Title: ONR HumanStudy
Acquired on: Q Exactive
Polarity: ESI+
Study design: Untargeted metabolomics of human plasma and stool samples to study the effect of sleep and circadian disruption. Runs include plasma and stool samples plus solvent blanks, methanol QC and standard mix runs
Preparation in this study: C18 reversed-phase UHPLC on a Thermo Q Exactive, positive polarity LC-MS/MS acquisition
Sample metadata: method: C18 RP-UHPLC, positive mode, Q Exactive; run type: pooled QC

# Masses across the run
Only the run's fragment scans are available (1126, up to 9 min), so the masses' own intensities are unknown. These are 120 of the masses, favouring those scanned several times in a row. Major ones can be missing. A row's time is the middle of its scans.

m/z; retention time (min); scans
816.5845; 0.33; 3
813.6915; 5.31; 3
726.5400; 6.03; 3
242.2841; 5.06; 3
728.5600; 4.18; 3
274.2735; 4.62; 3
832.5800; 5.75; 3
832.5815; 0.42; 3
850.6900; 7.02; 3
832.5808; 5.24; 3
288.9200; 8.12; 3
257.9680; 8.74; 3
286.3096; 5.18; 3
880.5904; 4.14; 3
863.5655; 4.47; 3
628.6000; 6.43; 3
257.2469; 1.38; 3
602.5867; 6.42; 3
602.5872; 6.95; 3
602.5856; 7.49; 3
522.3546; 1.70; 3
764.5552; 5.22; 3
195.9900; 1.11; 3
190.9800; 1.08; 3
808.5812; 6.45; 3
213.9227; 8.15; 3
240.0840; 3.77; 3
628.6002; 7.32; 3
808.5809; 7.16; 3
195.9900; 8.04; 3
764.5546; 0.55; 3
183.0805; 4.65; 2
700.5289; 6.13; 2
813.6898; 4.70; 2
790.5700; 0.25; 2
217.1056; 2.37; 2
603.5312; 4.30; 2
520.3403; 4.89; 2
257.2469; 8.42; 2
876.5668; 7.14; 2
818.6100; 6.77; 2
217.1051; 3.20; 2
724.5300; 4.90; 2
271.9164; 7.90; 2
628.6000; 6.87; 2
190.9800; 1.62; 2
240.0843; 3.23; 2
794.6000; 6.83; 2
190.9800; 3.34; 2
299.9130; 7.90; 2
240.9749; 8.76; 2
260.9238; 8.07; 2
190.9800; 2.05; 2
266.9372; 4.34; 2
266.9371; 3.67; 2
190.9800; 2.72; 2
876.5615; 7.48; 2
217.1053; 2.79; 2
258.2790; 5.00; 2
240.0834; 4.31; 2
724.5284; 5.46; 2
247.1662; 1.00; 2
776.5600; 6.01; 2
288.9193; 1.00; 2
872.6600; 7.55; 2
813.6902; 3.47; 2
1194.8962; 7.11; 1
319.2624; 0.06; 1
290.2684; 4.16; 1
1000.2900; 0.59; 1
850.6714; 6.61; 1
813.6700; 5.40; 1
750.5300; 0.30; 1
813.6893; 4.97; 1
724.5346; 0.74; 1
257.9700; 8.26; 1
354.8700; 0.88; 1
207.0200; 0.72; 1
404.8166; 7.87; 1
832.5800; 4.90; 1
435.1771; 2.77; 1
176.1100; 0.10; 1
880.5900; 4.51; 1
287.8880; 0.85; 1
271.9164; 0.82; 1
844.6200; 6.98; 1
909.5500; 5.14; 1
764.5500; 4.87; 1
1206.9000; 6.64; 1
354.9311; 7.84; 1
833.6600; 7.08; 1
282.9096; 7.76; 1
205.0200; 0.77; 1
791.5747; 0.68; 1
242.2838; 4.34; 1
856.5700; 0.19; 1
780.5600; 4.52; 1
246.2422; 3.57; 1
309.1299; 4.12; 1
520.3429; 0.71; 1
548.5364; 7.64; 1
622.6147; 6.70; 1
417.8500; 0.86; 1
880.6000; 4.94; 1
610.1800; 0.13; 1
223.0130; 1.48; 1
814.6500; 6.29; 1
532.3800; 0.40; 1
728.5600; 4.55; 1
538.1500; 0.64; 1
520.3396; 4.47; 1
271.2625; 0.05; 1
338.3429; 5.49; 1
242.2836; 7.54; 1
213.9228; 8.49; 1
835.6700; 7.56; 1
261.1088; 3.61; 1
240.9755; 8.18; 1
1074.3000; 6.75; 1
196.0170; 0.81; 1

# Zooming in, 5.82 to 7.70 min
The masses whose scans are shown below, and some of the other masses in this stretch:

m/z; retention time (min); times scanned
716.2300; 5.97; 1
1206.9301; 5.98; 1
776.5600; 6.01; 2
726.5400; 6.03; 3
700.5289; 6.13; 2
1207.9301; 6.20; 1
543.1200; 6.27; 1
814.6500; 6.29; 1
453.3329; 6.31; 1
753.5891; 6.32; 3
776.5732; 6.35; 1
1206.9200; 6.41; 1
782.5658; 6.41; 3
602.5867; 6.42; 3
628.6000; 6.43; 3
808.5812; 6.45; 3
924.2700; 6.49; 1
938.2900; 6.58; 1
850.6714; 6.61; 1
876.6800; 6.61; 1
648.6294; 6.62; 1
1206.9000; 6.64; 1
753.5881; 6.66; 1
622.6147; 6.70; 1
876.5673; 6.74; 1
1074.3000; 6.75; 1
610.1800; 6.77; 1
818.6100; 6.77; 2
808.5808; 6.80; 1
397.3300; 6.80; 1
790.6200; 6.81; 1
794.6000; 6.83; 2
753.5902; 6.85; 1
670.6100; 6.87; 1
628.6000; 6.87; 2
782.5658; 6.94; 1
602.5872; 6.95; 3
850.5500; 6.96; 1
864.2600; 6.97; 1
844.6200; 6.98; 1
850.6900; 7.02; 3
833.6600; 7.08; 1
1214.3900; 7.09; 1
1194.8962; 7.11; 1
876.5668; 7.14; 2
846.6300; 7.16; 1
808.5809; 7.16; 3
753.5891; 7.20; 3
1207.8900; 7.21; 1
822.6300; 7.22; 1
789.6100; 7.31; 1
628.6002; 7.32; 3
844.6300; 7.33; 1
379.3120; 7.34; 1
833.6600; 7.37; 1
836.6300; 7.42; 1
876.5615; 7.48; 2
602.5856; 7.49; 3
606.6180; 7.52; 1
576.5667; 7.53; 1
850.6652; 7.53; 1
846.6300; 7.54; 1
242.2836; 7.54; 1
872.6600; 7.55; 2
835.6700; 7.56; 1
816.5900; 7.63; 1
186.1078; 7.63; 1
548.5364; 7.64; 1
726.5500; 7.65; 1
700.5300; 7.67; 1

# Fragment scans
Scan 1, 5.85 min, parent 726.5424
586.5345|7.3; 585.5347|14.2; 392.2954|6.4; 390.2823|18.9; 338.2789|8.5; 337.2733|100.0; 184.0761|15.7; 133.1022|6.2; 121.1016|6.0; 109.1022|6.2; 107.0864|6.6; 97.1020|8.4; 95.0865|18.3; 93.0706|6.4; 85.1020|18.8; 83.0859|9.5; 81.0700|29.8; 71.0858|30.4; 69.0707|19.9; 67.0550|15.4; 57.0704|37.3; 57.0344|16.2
Ion formula C41H77NO7P+; adduct and structure open. Likely class: Glycerophospholipids.
Peak formulas, by exact mass:
  m/z 586.5345 C35H73NO3P+ (loss of C6H4O4)
  m/z 585.5347 C36H74O3P+ (loss of C5H3NO4)
  m/z 392.2954 C27H38NO+
  m/z 337.2733 C21H37O3+
  m/z 184.0761 C12H10NO+
  m/z 121.1016 C9H13+
  m/z 107.0864 C8H11+
  m/z 97.1020 C7H13+
  m/z 95.0865 C7H11+
  m/z 93.0706 C7H9+
  m/z 85.1020 C6H13+
  m/z 83.0859 C6H11+
  m/z 81.0700 C6H9+
  m/z 71.0858 C5H11+
  m/z 69.0707 C5H9+
  m/z 67.0550 C5H7+
  m/z 57.0704 C4H9+
  m/z 57.0344 C3H5O+

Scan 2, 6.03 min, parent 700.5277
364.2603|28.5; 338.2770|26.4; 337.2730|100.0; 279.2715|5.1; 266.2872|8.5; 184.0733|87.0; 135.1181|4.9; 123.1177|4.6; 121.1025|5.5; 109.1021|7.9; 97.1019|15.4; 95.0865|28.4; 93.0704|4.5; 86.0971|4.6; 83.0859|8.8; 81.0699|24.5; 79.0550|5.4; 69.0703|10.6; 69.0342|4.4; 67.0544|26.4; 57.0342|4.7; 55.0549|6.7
Ion formula C39H75NO7P+; adduct and structure open.
Peak formulas, by exact mass:
  m/z 364.2603 C18H39NO4P+
  m/z 337.2730 C21H37O3+
  m/z 184.0733 C5H15NO4P+
  m/z 123.1177 C9H15+
  m/z 109.1021 C8H13+
  m/z 97.1019 C7H13+
  m/z 95.0865 C7H11+
  m/z 93.0704 C7H9+
  m/z 86.0971 C5H12N+
  m/z 83.0859 C6H11+
  m/z 81.0699 C6H9+
  m/z 79.0550 C6H7+
  m/z 69.0703 C5H9+
  m/z 69.0342 C4H5O+
  m/z 67.0544 C5H7+
  m/z 57.0342 C3H5O+
  m/z 55.0549 C4H7+

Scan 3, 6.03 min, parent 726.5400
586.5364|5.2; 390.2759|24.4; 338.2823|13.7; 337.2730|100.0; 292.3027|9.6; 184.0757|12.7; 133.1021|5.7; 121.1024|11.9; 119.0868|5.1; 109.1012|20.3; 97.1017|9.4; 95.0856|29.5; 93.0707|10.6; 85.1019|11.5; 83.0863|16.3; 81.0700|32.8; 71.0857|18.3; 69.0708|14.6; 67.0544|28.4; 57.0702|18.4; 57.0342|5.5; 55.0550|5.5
Ion formula C41H77NO7P+; adduct and structure open.
Peak formulas, by exact mass:
  m/z 390.2759 C20H41NO4P+
  m/z 337.2730 C21H37O3+
  m/z 184.0757 C12H10NO+
  m/z 133.1021 C10H13+
  m/z 109.1012 C8H13+
  m/z 97.1017 C7H13+
  m/z 95.0856 C7H11+
  m/z 93.0707 C7H9+
  m/z 85.1019 C6H13+
  m/z 83.0863 C6H11+
  m/z 81.0700 C6H9+
  m/z 71.0857 C5H11+
  m/z 69.0708 C5H9+
  m/z 67.0544 C5H7+
  m/z 57.0702 C4H9+
  m/z 57.0342 C3H5O+
  m/z 55.0550 C4H7+

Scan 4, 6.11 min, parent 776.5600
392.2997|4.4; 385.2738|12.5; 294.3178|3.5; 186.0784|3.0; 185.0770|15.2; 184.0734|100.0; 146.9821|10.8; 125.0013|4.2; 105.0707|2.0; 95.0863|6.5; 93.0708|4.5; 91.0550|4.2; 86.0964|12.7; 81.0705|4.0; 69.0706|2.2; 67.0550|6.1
Best ion formula, uncertain: C45H79NO7P+.
Peak formulas, by exact mass:
  m/z 184.0734 C5H15NO4P+
  m/z 95.0863 C7H11+
  m/z 93.0708 C7H9+
  m/z 91.0550 C7H7+
  m/z 86.0964 C5H12N+
  m/z 81.0705 C6H9+
  m/z 67.0550 C5H7+

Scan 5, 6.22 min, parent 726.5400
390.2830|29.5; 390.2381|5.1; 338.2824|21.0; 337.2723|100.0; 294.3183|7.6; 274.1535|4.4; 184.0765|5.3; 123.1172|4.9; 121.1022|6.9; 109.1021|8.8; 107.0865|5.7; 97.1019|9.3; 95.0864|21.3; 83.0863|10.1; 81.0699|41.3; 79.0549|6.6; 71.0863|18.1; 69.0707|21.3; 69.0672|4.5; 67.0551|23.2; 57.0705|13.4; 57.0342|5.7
Ion formula C41H77NO7P+; adduct and structure open.
Peak formulas, by exact mass:
  m/z 390.2381 C19H37NO5P+
  m/z 337.2723 C21H37O3+
  m/z 184.0765 C12H10NO+
  m/z 123.1172 C9H15+
  m/z 109.1021 C8H13+
  m/z 107.0865 C8H11+
  m/z 97.1019 C7H13+
  m/z 95.0864 C7H11+
  m/z 83.0863 C6H11+
  m/z 81.0699 C6H9+
  m/z 79.0549 C6H7+
  m/z 71.0863 C5H11+
  m/z 69.0707 C5H9+
  m/z 67.0551 C5H7+
  m/z 57.0705 C4H9+
  m/z 57.0342 C3H5O+

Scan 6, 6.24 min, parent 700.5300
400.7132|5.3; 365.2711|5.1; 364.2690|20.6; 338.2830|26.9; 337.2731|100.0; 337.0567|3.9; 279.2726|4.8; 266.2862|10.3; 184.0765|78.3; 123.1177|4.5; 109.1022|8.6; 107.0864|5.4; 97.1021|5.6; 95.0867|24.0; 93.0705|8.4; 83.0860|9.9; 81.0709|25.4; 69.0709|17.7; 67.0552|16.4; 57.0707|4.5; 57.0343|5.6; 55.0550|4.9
Ion formula C39H75NO7P+; adduct and structure open. Likely class: Glycerophospholipids.
Peak formulas, by exact mass:
  m/z 337.2731 C21H37O3+
  m/z 184.0765 C12H10NO+
  m/z 123.1177 C9H15+
  m/z 107.0864 C8H11+
  m/z 97.1021 C7H13+
  m/z 93.0705 C7H9+
  m/z 83.0860 C6H11+
  m/z 81.0709 C6H9+
  m/z 69.0709 C5H9+
  m/z 67.0552 C5H7+
  m/z 57.0707 C4H9+
  m/z 57.0343 C3H5O+
  m/z 55.0550 C4H7+

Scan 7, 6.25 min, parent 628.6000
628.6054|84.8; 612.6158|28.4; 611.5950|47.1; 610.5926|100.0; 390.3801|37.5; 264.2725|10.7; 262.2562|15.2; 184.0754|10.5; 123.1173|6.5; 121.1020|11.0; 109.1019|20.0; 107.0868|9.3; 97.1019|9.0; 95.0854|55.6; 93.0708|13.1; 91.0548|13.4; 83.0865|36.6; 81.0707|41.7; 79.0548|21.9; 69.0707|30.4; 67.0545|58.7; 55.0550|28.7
The ion is best explained as C42H78NO2+.
Peak formulas, by exact mass:
  m/z 628.6054 precursor
  m/z 610.5926 C42H76NO+ (loss of H2O)
  m/z 123.1173 C9H15+
  m/z 121.1020 C9H13+
  m/z 109.1019 C8H13+
  m/z 97.1019 C7H13+
  m/z 95.0854 C7H11+
  m/z 93.0708 C7H9+
  m/z 91.0548 C7H7+
  m/z 83.0865 C6H11+
  m/z 81.0707 C6H9+
  m/z 79.0548 C6H7+
  m/z 69.0707 C5H9+
  m/z 67.0545 C5H7+
  m/z 55.0550 C4H7+

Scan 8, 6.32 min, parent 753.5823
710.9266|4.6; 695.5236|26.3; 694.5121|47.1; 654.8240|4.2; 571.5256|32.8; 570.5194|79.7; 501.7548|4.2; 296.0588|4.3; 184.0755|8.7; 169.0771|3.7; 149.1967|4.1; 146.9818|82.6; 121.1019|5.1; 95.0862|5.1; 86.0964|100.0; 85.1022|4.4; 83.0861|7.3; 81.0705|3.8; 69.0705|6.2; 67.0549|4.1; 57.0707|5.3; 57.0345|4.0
Lipid SM 36:1;O2 (C41H83N2O6P, [M+Na]+); chains and positions are not fixed.
Peak formulas, by exact mass:
  m/z 694.5121 C38H74NNaO6P+ (loss of C3H9N)
  m/z 184.0755 C12H10NO+
  m/z 146.9818 C2H5NaO4P+
  m/z 121.1019 C9H13+
  m/z 95.0862 C7H11+
  m/z 86.0964 C5H12N+
  m/z 83.0861 C6H11+
  m/z 69.0705 C5H9+
  m/z 67.0549 C5H7+
  m/z 57.0707 C4H9+

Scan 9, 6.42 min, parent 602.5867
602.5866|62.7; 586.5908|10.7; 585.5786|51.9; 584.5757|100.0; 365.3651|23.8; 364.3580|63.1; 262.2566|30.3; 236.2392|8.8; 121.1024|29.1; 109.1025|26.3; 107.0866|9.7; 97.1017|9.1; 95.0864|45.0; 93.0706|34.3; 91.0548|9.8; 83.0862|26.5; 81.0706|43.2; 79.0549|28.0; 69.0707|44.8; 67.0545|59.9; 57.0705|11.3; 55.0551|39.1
Level 4: C40H76NO2+.
Peak formulas, by exact mass:
  m/z 602.5866 precursor
  m/z 584.5757 C40H74NO+ (loss of H2O)
  m/z 364.3580 C24H46NO+
  m/z 97.1017 C7H13+
  m/z 95.0864 C7H11+
  m/z 93.0706 C7H9+
  m/z 91.0548 C7H7+
  m/z 83.0862 C6H11+
  m/z 81.0706 C6H9+
  m/z 79.0549 C6H7+
  m/z 69.0707 C5H9+
  m/z 67.0545 C5H7+
  m/z 57.0705 C4H9+
  m/z 55.0551 C4H7+

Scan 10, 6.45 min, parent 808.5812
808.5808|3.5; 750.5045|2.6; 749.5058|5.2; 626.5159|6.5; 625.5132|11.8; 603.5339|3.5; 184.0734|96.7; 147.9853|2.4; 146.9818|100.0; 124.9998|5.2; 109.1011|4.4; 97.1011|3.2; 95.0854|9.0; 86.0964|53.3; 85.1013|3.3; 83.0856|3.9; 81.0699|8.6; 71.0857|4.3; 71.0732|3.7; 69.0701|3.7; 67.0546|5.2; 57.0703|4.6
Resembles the [M+Na]+ spectrum of PC 34:1 (m/z 782.5670); the precursor differs by +C2H2. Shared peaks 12, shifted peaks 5. Formula C44H84NO8P, [M+Na]+. The formula is firmer than the structure.
Peak formulas, by exact mass:
  m/z 808.5808 precursor
  m/z 749.5058 C41H75NaO8P+ (loss of C3H9N)
  m/z 146.9818 C2H5NaO4P+
  m/z 109.1011 C8H13+
  m/z 97.1011 C7H13+
  m/z 95.0854 C7H11+
  m/z 86.0964 C5H12N+
  m/z 83.0856 C6H11+
  m/z 81.0699 C6H9+
  m/z 71.0857 C5H11+

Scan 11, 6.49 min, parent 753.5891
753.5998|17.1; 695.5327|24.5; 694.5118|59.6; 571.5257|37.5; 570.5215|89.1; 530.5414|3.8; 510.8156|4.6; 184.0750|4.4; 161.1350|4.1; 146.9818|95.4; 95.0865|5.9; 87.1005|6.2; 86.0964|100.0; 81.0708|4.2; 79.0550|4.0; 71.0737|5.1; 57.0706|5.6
Lipid SM 36:1;O2 (C41H83N2O6P, [M+Na]+); chains and positions are not fixed.
Peak formulas, by exact mass:
  m/z 695.5327 C39H77NaO6P+ (loss of C2H6N2)
  m/z 694.5118 C38H74NNaO6P+ (loss of C3H9N)
  m/z 184.0750 C12H10NO+
  m/z 146.9818 C2H5NaO4P+
  m/z 95.0865 C7H11+
  m/z 86.0964 C5H12N+
  m/z 81.0708 C6H9+
  m/z 79.0550 C6H7+
  m/z 57.0706 C4H9+

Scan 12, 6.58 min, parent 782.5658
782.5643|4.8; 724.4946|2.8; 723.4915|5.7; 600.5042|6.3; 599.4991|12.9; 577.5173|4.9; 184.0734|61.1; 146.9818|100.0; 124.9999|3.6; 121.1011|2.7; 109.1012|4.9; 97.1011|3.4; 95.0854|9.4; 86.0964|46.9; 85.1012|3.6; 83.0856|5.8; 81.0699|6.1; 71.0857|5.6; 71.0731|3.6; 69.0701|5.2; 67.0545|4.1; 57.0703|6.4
Best ion formula, uncertain: C42H82NNaO8P+.
Peak formulas, by exact mass:
  m/z 782.5643 precursor
  m/z 723.4915 C39H73NaO8P+ (loss of C3H9N)
  m/z 599.4991 C37H68NaO4+ (loss of C5H14NO4P)
  m/z 146.9818 C2H5NaO4P+
  m/z 109.1012 C8H13+
  m/z 95.0854 C7H11+
  m/z 86.0964 C5H12N+
  m/z 83.0856 C6H11+
  m/z 81.0699 C6H9+
  m/z 71.0857 C5H11+
  m/z 69.0701 C5H9+
  m/z 67.0545 C5H7+
  m/z 57.0703 C4H9+

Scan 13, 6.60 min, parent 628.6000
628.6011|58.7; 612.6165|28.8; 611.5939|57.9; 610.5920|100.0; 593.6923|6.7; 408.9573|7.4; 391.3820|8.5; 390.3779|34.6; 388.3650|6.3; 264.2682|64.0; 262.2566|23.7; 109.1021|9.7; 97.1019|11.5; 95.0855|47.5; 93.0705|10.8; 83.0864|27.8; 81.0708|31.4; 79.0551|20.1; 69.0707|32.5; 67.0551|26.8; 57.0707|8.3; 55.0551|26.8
The fragments point to ceramide: Cer 18:1;O2/24:2, C42H79NO3, [M+H-H2O]+.
Peak formulas, by exact mass:
  m/z 628.6011 precursor
  m/z 610.5920 C42H76NO+ (loss of H2O)
  m/z 264.2682 C18H34N+
  m/z 109.1021 C8H13+
  m/z 97.1019 C7H13+
  m/z 95.0855 C7H11+
  m/z 93.0705 C7H9+
  m/z 83.0864 C6H11+
  m/z 81.0708 C6H9+
  m/z 79.0551 C6H7+
  m/z 69.0707 C5H9+
  m/z 67.0551 C5H7+
  m/z 57.0707 C4H9+
  m/z 55.0551 C4H7+

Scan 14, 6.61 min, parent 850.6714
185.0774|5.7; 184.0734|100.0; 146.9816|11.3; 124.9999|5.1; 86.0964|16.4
Probably PC O-42:5, C50H92NO7P, as [M+H]+.
Peak formulas, by exact mass:
  m/z 184.0734 C5H15NO4P+
  m/z 124.9999 C2H6O4P+
  m/z 86.0964 C5H12N+

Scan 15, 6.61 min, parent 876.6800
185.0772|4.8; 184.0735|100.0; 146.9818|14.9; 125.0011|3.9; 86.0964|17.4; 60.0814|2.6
Lipid PC O-44:6 (C52H94NO7P, [M+H]+); chains and positions are not fixed.
Peak formulas, by exact mass:
  m/z 184.0735 C5H15NO4P+
  m/z 86.0964 C5H12N+

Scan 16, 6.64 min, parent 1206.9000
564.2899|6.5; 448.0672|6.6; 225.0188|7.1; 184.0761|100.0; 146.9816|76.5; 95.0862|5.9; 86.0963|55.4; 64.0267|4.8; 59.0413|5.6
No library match. No confident formula. By mass alone: 95.0862 C7H11+, 86.0963 C5H12N+.

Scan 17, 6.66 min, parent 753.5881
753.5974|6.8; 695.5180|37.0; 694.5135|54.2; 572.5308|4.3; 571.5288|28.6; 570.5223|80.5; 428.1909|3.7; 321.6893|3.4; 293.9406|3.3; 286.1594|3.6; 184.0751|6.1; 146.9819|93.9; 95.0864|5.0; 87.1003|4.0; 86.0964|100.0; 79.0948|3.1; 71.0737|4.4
Lipid SM 36:1;O2 (C41H83N2O6P, [M+Na]+); chains and positions are not fixed.
Peak formulas, by exact mass:
  m/z 694.5135 C38H74NNaO6P+ (loss of C3H9N)
  m/z 184.0751 C12H10NO+
  m/z 146.9819 C2H5NaO4P+
  m/z 95.0864 C7H11+
  m/z 86.0964 C5H12N+

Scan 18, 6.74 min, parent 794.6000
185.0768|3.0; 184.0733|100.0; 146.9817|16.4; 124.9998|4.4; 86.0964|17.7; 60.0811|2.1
C46H85NO7P+; most likely C46H84NO7P as [M+H]+. No structure assigned. Likely class: Glycerophospholipids.
Peak formulas, by exact mass:
  m/z 184.0733 C5H15NO4P+
  m/z 124.9998 C2H6O4P+
  m/z 86.0964 C5H12N+

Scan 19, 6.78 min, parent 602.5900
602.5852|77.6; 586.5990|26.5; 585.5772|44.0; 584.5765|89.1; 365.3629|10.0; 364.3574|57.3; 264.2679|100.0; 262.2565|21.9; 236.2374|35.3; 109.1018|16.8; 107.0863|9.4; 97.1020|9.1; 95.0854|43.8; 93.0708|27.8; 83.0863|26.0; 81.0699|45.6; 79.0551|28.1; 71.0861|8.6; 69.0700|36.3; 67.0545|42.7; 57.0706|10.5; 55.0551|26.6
[M+H-H2O]+ of Cer 40:2;O2, C40H77NO3 (rule-based lipid annotation).
Peak formulas, by exact mass:
  m/z 602.5852 precursor
  m/z 584.5765 C40H74NO+ (loss of H2O)
  m/z 364.3574 C24H46NO+
  m/z 264.2679 C18H34N+
  m/z 236.2374 C16H30N+
  m/z 109.1018 C8H13+
  m/z 107.0863 C8H11+
  m/z 97.1020 C7H13+
  m/z 95.0854 C7H11+
  m/z 93.0708 C7H9+
  m/z 83.0863 C6H11+
  m/z 81.0699 C6H9+
  m/z 79.0551 C6H7+
  m/z 71.0861 C5H11+
  m/z 69.0700 C5H9+
  m/z 67.0545 C5H7+
  m/z 57.0706 C4H9+
  m/z 55.0551 C4H7+

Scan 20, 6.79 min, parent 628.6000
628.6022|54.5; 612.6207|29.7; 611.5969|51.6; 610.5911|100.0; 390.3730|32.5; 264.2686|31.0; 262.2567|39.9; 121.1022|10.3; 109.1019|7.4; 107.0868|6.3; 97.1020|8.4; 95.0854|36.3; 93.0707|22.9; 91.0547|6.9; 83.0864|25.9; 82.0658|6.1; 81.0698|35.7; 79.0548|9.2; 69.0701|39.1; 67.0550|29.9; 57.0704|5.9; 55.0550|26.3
Lipid: Cer 18:1;O2/24:2 (C42H79NO3, [M+H-H2O]+).
Peak formulas, by exact mass:
  m/z 628.6022 precursor
  m/z 611.5969 C42H77NO+•
  m/z 610.5911 C42H76NO+ (loss of H2O)
  m/z 390.3730 C26H48NO+
  m/z 264.2686 C18H34N+
  m/z 109.1019 C8H13+
  m/z 97.1020 C7H13+
  m/z 95.0854 C7H11+
  m/z 93.0707 C7H9+
  m/z 91.0547 C7H7+
  m/z 83.0864 C6H11+
  m/z 82.0658 C5H8N+
  m/z 81.0698 C6H9+
  m/z 79.0548 C6H7+
  m/z 69.0701 C5H9+
  m/z 67.0550 C5H7+
  m/z 57.0704 C4H9+
  m/z 55.0550 C4H7+

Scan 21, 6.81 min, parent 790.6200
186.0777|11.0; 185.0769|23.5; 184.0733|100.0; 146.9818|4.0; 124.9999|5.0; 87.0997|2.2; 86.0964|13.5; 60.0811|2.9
Best ion formula, uncertain: C44H87NO8P+. The selected precursor is its M+2 isotope peak.

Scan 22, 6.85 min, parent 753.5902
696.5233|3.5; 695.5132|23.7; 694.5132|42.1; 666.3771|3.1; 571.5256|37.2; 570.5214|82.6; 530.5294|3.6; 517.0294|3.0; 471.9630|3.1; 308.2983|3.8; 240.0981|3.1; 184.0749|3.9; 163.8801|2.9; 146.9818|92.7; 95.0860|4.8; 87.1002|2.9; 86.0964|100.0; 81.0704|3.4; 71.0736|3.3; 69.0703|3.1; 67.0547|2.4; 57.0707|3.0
Lipid SM 36:1;O2 (C41H83N2O6P, [M+Na]+); chains and positions are not fixed.
Peak formulas, by exact mass:
  m/z 695.5132 C37H73N2NaO6P+ (loss of C4H10)
  m/z 694.5132 C38H74NNaO6P+ (loss of C3H9N)
  m/z 146.9818 C2H5NaO4P+
  m/z 95.0860 C7H11+
  m/z 86.0964 C5H12N+

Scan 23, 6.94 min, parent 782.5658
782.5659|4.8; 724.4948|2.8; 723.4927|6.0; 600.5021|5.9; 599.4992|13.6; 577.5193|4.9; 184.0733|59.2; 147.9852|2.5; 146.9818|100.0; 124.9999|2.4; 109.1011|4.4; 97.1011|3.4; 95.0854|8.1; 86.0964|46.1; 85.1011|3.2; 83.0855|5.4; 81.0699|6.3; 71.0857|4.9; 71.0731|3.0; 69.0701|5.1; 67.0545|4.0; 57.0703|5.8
Best ion formula, uncertain: C42H82NNaO8P+.
Peak formulas, by exact mass:
  m/z 782.5659 precursor
  m/z 723.4927 C39H73NaO8P+ (loss of C3H9N)
  m/z 599.4992 C37H68NaO4+ (loss of C5H14NO4P)
  m/z 146.9818 C2H5NaO4P+
  m/z 109.1011 C8H13+
  m/z 95.0854 C7H11+
  m/z 86.0964 C5H12N+
  m/z 83.0855 C6H11+
  m/z 81.0699 C6H9+
  m/z 71.0857 C5H11+
  m/z 69.0701 C5H9+
  m/z 67.0545 C5H7+
  m/z 57.0703 C4H9+

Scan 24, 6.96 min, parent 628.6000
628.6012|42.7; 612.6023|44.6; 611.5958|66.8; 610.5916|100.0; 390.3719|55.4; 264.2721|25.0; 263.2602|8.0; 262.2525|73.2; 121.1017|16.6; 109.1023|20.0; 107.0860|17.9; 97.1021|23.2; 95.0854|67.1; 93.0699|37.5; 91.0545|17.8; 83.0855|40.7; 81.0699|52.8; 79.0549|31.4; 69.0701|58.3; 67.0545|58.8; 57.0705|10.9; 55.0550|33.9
The ion is best explained as C42H78NO2+.
Peak formulas, by exact mass:
  m/z 628.6012 precursor
  m/z 611.5958 C42H77NO+•
  m/z 610.5916 C42H76NO+ (loss of H2O)
  m/z 390.3719 C26H48NO+
  m/z 262.2525 C18H32N+
  m/z 121.1017 C9H13+
  m/z 107.0860 C8H11+
  m/z 97.1021 C7H13+
  m/z 95.0854 C7H11+
  m/z 93.0699 C7H9+
  m/z 91.0545 C7H7+
  m/z 83.0855 C6H11+
  m/z 81.0699 C6H9+
  m/z 79.0549 C6H7+
  m/z 69.0701 C5H9+
  m/z 67.0545 C5H7+
  m/z 57.0705 C4H9+
  m/z 55.0550 C4H7+

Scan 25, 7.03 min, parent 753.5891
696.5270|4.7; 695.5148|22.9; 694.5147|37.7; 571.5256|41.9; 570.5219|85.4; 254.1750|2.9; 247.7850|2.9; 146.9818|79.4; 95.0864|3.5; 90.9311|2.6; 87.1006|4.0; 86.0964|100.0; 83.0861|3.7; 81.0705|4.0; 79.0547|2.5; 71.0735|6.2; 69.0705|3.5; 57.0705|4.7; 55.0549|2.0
Lipid SM 36:1;O2 (C41H83N2O6P, [M+Na]+); chains and positions are not fixed.
Peak formulas, by exact mass:
  m/z 696.5270 C38H76NNaO6P+ (loss of C3H7N)
  m/z 694.5147 C38H74NNaO6P+ (loss of C3H9N)
  m/z 146.9818 C2H5NaO4P+
  m/z 86.0964 C5H12N+
  m/z 57.0705 C4H9+

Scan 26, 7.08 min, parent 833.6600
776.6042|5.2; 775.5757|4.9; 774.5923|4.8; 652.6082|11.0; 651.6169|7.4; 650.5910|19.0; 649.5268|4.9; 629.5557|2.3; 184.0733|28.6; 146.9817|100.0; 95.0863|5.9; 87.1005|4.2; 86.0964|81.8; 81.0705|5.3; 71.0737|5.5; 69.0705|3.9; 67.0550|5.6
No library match. No confident formula. By mass alone: 95.0863 C7H11+, 86.0964 C5H12N+, 81.0705 C6H9+, 67.0550 C5H7+.

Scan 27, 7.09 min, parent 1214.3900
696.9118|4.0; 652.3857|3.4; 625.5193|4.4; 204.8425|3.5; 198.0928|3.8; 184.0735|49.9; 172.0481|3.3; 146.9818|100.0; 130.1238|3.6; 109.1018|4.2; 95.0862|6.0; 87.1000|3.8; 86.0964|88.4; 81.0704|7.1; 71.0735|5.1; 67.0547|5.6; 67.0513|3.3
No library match. No confident formula. By mass alone: 95.0862 C7H11+, 86.0964 C5H12N+, 81.0704 C6H9+, 67.0547 C5H7+.

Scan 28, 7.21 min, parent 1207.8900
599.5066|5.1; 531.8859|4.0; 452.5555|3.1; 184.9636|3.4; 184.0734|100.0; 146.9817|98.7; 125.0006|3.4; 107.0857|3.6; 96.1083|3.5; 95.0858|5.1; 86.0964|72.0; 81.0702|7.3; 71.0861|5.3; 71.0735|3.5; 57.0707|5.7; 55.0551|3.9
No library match. No confident formula. By mass alone: 95.0858 C7H11+, 86.0964 C5H12N+, 81.0702 C6H9+, 71.0861 C5H11+, 57.0707 C4H9+.

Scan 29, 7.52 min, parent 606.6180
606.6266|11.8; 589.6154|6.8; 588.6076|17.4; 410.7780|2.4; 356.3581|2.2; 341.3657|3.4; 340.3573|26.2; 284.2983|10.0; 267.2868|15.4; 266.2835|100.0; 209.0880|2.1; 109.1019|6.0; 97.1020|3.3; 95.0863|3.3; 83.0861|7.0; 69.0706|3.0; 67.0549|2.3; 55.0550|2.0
Ion formula C40H80NO2+; adduct and structure open.
Peak formulas, by exact mass:
  m/z 588.6076 C40H78NO+ (loss of H2O)
  m/z 340.3573 C22H46NO+
  m/z 266.2835 C18H36N+
  m/z 109.1019 C8H13+
  m/z 83.0861 C6H11+

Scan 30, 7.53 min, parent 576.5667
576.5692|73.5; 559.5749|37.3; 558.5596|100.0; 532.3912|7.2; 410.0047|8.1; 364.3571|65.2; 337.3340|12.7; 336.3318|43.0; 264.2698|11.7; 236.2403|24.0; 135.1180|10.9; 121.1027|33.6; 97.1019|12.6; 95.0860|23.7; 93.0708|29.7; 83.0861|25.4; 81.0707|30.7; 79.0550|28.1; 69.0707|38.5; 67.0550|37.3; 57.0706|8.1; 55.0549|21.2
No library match. No confident formula. By mass alone: 97.1019 C7H13+, 95.0860 C7H11+, 93.0708 C7H9+, 83.0861 C6H11+, 81.0707 C6H9+, 79.0550 C6H7+, 69.0707 C5H9+, 67.0550 C5H7+, 57.0706 C4H9+, 55.0549 C4H7+.

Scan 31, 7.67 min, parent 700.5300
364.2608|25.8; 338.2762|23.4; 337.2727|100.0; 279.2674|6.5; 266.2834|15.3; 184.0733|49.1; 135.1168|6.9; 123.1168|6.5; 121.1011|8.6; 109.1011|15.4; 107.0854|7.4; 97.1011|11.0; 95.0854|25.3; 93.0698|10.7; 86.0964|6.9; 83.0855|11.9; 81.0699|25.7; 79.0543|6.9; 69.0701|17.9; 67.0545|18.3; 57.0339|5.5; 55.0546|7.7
Ion formula C39H75NO7P+; adduct and structure open.
Peak formulas, by exact mass:
  m/z 364.2608 C18H39NO4P+
  m/z 337.2727 C21H37O3+
  m/z 279.2674 C19H35O+
  m/z 266.2834 C18H36N+
  m/z 184.0733 C5H15NO4P+
  m/z 135.1168 C10H15+
  m/z 123.1168 C9H15+
  m/z 121.1011 C9H13+
  m/z 109.1011 C8H13+
  m/z 107.0854 C8H11+
  m/z 97.1011 C7H13+
  m/z 95.0854 C7H11+
  m/z 93.0698 C7H9+
  m/z 86.0964 C5H12N+
  m/z 83.0855 C6H11+
  m/z 81.0699 C6H9+
  m/z 79.0543 C6H7+
  m/z 69.0701 C5H9+
  m/z 67.0545 C5H7+
  m/z 57.0339 C3H5O+
  m/z 55.0546 C4H7+

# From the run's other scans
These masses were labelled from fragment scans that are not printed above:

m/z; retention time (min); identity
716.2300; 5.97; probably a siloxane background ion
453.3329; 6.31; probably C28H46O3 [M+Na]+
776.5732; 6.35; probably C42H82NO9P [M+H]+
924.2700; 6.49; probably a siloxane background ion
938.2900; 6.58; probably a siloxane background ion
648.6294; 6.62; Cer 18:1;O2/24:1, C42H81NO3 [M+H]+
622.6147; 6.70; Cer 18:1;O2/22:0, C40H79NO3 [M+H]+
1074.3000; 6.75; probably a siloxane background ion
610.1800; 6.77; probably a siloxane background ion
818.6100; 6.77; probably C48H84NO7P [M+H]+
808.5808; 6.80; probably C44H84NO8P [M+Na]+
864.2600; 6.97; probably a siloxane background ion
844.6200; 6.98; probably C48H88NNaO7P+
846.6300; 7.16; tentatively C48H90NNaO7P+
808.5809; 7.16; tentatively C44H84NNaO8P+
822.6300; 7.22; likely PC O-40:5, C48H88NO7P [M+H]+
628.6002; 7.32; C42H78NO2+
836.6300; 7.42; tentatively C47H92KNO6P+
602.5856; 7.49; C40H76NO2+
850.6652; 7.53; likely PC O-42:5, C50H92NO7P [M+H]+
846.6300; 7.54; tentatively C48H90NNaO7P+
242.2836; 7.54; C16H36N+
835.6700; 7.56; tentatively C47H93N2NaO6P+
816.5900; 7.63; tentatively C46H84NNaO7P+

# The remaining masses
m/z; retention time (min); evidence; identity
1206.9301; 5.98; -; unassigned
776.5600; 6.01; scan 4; tentatively C45H79NO7P+
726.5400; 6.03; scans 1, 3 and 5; C41H77NO7P+
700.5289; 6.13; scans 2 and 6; C39H75NO7P+
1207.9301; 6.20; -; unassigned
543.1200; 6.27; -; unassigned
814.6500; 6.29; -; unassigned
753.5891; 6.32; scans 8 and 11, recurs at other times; SM 36:1;O2, C41H83N2O6P [M+Na]+ (perhaps background, or a peak's tail)
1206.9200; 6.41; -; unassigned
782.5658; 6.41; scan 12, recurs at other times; tentatively C42H82NNaO8P+ (perhaps background, or a peak's tail)
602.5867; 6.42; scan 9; C40H76NO2+
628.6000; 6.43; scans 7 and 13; Cer 18:1;O2/24:2, C42H79NO3 [M+H-H2O]+
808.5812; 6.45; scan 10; probably C44H84NO8P [M+Na]+
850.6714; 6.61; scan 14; likely PC O-42:5, C50H92NO7P [M+H]+
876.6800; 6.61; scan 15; PC O-44:6, C52H94NO7P [M+H]+
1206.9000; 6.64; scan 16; unassigned
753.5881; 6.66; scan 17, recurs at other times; SM 36:1;O2, C41H83N2O6P [M+Na]+ (perhaps background, or a peak's tail)
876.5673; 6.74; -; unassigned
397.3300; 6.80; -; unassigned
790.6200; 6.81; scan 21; perhaps an isotope peak of C44H87NO8P+
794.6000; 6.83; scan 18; probably C46H84NO7P [M+H]+
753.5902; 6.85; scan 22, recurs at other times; SM 36:1;O2, C41H83N2O6P [M+Na]+ (perhaps background, or a peak's tail)
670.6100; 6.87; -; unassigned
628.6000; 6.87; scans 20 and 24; Cer 18:1;O2/24:2, C42H79NO3 [M+H-H2O]+
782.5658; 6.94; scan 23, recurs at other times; tentatively C42H82NNaO8P+ (perhaps background, or a peak's tail)
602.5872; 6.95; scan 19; Cer 40:2;O2, C40H77NO3 [M+H-H2O]+
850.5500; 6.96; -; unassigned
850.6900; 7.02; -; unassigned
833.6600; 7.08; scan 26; unassigned
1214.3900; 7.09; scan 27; unassigned
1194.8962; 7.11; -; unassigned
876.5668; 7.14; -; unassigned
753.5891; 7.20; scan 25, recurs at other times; SM 36:1;O2, C41H83N2O6P [M+Na]+ (perhaps background, or a peak's tail)
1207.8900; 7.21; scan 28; unassigned
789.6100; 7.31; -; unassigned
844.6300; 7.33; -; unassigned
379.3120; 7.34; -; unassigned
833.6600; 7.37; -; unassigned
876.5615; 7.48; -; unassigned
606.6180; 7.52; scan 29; C40H80NO2+
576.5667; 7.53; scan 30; unassigned
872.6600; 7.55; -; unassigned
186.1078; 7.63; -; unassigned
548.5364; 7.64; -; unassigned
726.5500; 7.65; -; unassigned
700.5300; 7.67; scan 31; C39H75NO7P+